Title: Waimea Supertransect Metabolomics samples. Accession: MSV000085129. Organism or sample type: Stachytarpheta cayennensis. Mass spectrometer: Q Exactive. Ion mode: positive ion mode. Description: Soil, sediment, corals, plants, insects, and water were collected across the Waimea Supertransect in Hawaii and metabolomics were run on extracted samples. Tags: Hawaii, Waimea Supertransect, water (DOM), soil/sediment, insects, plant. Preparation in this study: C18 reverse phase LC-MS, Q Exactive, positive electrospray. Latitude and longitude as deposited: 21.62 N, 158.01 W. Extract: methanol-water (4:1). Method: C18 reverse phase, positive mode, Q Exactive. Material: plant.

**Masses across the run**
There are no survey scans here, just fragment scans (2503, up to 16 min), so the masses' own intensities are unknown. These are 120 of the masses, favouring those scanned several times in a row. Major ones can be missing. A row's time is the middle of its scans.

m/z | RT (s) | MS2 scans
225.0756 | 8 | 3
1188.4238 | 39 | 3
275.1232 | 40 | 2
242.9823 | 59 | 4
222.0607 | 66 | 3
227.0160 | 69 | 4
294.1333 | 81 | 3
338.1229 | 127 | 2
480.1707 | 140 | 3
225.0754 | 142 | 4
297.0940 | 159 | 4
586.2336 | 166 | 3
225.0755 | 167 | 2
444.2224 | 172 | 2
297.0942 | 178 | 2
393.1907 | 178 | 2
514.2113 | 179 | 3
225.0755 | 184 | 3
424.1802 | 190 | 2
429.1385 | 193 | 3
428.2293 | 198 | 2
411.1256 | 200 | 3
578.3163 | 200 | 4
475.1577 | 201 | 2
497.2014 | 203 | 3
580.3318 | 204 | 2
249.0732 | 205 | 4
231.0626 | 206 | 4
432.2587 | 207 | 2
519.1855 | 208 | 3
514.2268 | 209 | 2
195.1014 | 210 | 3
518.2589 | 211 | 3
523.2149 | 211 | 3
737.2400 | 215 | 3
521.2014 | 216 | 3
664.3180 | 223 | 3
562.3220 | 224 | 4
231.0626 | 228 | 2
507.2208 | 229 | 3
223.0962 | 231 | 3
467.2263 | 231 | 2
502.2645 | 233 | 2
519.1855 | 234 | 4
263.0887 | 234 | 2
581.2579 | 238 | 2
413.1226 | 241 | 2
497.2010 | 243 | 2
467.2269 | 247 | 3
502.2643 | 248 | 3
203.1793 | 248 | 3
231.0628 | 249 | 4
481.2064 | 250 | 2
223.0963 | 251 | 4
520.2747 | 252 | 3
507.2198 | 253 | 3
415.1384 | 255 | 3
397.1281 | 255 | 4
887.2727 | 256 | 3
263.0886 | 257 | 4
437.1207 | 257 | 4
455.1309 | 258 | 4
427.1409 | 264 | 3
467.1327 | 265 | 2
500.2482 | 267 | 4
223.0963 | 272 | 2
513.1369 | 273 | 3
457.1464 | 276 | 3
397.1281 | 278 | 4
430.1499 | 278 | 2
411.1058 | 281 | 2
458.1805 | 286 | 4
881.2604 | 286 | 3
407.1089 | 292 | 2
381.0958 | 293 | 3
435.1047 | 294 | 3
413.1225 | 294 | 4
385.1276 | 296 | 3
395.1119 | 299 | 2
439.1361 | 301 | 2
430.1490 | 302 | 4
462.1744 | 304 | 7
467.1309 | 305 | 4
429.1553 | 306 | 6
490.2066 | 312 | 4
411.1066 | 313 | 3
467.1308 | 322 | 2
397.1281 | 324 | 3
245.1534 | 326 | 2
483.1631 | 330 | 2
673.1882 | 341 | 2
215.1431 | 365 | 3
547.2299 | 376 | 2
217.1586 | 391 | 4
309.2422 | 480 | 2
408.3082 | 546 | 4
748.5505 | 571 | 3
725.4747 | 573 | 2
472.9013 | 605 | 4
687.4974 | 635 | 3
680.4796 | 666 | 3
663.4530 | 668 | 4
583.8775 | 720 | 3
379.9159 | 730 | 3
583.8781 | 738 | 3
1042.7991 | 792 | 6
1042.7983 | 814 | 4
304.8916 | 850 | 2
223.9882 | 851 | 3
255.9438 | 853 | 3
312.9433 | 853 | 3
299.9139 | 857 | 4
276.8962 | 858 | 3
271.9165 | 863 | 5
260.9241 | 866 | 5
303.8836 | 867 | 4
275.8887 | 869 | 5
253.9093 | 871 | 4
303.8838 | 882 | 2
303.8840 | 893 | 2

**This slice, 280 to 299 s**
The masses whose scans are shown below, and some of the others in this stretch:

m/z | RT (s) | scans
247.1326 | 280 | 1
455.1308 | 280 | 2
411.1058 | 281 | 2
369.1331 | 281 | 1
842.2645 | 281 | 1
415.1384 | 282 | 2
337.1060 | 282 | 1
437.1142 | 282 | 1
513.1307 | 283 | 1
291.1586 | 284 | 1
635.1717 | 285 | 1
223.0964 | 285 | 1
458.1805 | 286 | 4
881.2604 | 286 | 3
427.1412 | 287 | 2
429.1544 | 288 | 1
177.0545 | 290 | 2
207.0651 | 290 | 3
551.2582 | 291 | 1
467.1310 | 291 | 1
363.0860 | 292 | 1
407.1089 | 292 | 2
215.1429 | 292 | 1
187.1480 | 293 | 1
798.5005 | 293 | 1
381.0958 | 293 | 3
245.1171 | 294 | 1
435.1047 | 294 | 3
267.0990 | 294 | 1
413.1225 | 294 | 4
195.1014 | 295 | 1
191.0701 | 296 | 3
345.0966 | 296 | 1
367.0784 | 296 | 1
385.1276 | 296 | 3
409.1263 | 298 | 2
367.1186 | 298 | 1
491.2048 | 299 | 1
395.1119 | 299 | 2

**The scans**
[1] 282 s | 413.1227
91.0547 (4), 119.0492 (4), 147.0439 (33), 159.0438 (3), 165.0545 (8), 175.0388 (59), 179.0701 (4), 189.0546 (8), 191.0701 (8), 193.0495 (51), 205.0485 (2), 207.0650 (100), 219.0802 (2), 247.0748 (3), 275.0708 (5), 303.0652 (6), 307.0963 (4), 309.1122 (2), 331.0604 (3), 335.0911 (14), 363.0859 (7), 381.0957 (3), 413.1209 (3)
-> Assigned product ions: 335.0911 C20H15O5+, 207.0650 C11H11O4+, 193.0495 C10H9O4+, 189.0546 C11H9O3+, 175.0388 C10H7O3+, 147.0439 C9H7O2+. Ion formula probably C22H21O8+.

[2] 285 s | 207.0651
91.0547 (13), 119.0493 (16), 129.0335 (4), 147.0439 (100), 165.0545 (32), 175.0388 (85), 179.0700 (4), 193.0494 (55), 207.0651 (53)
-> Assigned product ions: 193.0494 C10H9O4+, 175.0388 C10H7O3+, 147.0439 C9H7O2+. Ion formula C11H11O4+; adduct and structure open.

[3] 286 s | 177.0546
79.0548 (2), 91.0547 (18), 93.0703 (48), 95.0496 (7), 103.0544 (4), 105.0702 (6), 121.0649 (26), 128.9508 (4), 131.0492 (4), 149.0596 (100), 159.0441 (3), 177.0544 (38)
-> Ion formula C10H9O3+; adduct and structure open. Class: Benzofurans.

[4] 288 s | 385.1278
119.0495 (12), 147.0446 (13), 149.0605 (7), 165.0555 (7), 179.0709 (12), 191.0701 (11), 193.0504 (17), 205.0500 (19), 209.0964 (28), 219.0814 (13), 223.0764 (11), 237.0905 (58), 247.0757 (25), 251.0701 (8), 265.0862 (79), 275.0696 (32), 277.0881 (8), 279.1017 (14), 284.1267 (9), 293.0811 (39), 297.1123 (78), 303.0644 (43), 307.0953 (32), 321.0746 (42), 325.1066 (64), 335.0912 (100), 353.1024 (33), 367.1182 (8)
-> Ion formula C21H21O7+; adduct and structure open.

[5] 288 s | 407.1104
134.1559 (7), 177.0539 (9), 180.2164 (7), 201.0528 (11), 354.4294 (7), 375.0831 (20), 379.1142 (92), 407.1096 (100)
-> Ion formula probably C21H20NaO7+. A better scan would help confirm this.

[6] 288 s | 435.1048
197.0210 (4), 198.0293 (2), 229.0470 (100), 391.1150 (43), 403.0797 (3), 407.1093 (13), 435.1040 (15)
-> Ion formula C22H20NaO8+; adduct and structure open.

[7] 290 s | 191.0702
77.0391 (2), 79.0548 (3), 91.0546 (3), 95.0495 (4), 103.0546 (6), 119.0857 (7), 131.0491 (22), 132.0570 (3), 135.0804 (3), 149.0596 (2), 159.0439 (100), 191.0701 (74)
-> Assigned product ions: 159.0439 C10H7O2+, 131.0491 C9H7O+, 119.0857 C9H11+, 103.0546 C8H7+, 95.0495 C6H7O+, 91.0546 C7H7+. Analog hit: Sinapyl alcohol | COc1cc(C=CCO)cc(OC)c1O | [M+H-H2O]+ | delta -2.0157 | -H2. That gives C11H11O3+. Treat the relationship as a lead only.

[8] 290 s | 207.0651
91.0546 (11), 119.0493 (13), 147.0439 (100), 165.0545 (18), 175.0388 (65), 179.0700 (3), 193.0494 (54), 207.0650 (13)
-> Ion formula C11H11O4+; adduct and structure open.

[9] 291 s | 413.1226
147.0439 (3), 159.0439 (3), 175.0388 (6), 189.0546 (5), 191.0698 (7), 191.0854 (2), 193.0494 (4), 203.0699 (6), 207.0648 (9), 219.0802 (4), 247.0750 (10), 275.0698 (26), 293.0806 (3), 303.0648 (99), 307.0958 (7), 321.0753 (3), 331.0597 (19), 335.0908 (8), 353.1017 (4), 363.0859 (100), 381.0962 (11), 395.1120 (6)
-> Fragments: 381.0962 C21H17O7+, 363.0859 C21H15O6+, 331.0597 C20H11O5+, 303.0648 C19H11O4+, 275.0698 C18H11O3+, 247.0750 C17H11O2+. Ion formula C22H21O8+; adduct and structure open.

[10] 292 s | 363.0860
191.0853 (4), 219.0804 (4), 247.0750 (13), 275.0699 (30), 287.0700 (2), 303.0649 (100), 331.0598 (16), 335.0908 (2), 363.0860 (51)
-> Assigned product ions: 331.0598 C20H11O5+, 303.0649 C19H11O4+, 275.0699 C18H11O3+. Ion formula probably C21H15O6+.

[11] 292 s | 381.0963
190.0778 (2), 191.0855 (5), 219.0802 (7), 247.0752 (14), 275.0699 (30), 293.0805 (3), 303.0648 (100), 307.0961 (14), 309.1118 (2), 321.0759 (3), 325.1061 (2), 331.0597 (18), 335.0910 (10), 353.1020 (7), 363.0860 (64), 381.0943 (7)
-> Ion formula probably C21H17O7+.

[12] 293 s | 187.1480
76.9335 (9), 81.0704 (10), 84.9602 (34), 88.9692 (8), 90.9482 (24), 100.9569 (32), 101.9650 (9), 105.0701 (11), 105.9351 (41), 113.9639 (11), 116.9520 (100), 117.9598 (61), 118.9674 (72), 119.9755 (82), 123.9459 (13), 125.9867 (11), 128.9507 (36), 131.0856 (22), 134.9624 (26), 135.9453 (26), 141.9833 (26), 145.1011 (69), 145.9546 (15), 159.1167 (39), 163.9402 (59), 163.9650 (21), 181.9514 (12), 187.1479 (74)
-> Ion formula C14H19+; adduct and structure open. May be an in-source fragment. Much of the strong signal is not assigned to this ion.

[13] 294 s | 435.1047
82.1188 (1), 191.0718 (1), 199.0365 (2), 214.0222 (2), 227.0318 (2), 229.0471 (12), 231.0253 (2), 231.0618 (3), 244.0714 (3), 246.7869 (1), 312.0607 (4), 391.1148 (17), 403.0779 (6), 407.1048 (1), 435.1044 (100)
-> Fragment formulas: 391.1148 C21H20NaO6+, 229.0471 C11H10NaO4+. Ion formula C22H20NaO8+; adduct and structure open.

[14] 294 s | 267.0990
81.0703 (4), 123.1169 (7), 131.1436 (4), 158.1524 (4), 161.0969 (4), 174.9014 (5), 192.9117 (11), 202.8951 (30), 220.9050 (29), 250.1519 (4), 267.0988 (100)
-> Ion formula C15H16NaO3+; adduct and structure open. This ion alone may not settle the call.

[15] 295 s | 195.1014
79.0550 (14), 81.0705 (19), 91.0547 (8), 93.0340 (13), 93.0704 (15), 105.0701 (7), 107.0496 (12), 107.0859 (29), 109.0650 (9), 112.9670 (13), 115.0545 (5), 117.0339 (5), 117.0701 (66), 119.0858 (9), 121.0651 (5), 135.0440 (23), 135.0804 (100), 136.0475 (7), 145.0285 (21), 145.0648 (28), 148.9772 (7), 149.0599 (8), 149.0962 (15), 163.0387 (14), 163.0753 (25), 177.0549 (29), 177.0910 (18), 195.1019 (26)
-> Ion formula C11H15O3+; adduct and structure open.

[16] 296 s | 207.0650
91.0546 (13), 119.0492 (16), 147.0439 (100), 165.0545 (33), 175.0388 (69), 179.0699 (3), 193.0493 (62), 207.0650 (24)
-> Peaks explained: 193.0493 C10H9O4+, 175.0388 C10H7O3+, 165.0545 C9H9O3+, 147.0439 C9H7O2+, 119.0492 C8H7O+, 91.0546 C7H7+. Ion formula C11H11O4+; adduct and structure open.

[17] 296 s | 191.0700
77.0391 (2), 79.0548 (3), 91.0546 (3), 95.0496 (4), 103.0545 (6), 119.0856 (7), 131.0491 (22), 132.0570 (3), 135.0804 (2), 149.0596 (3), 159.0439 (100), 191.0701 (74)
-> Peaks explained: 159.0439 C10H7O2+, 131.0491 C9H7O+. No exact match. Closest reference: Sinapyl alcohol, COc1cc(C=CCO)cc(OC)c1O ([M+H-H2O]+ 193.0859), shifted by -2.0157 (-H2). That gives C11H11O3+. The formula is firmer than the structure.

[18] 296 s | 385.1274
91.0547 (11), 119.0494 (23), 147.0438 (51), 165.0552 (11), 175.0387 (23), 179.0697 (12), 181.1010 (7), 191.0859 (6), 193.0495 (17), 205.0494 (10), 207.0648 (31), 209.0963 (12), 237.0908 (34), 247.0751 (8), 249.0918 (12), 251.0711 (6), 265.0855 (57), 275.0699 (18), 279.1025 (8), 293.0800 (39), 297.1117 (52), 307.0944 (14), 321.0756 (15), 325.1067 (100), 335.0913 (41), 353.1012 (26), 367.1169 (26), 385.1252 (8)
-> Peaks explained: 335.0913 C20H15O5+, 325.1067 C19H17O5+, 297.1117 C18H17O4+, 265.0855 C17H13O3+, 237.0908 C16H13O2+, 147.0438 C9H7O2+. Ion formula C21H21O7+; adduct and structure open.

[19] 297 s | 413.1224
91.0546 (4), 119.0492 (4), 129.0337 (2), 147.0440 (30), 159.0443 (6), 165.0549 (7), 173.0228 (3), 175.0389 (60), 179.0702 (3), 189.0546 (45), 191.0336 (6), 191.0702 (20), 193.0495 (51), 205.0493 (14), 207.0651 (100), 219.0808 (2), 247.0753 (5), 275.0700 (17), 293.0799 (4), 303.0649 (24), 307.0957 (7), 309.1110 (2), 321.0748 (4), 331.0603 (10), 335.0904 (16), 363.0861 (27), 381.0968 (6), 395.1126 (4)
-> Fragments: 207.0651 C11H11O4+, 193.0495 C10H9O4+, 175.0389 C10H7O3+. Ion formula probably C22H21O8+.

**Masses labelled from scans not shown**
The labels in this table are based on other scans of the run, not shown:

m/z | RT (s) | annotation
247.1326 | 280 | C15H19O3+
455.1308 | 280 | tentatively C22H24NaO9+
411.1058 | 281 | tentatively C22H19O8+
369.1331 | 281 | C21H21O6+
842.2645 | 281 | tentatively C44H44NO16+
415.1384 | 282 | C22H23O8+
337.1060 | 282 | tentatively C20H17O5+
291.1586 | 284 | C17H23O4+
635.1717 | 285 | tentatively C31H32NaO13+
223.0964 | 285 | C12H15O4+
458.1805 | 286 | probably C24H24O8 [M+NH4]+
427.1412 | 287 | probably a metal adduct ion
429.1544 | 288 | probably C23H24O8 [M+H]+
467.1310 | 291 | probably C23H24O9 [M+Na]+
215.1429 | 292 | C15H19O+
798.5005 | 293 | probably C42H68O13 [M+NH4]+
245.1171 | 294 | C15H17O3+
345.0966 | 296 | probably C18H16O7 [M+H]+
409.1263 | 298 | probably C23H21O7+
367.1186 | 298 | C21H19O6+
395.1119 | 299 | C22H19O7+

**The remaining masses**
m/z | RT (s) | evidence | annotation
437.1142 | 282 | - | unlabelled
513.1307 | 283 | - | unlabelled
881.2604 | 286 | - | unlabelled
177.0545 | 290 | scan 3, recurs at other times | C10H9O3+ (perhaps background, or a peak's tail)
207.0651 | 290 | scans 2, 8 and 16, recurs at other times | C11H11O4+ (perhaps background, or a peak's tail)
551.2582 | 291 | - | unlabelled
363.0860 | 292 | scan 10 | tentatively C21H15O6+
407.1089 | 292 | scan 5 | tentatively C21H20NaO7+
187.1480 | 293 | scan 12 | probably C14H19+ (the spectrum may be mixed)
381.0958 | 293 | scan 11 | tentatively C21H17O7+
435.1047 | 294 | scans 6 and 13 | C22H20NaO8+
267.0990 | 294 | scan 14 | probably C15H16NaO3+
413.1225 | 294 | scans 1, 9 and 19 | tentatively C22H21O8+
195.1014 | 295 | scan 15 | C11H15O3+
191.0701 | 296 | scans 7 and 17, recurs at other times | C11H11O3+ (perhaps background, or a peak's tail)
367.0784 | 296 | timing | probably [M+Na]+ of the molecule that gives 345.0966 (C18H16O7)
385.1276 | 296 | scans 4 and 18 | C21H21O7+
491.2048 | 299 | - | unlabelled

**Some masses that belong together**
- At 296 s, 2 masses probably come from one molecule, C18H16O7: 345.0966 [M+H]+ and 367.0784 [M+Na]+.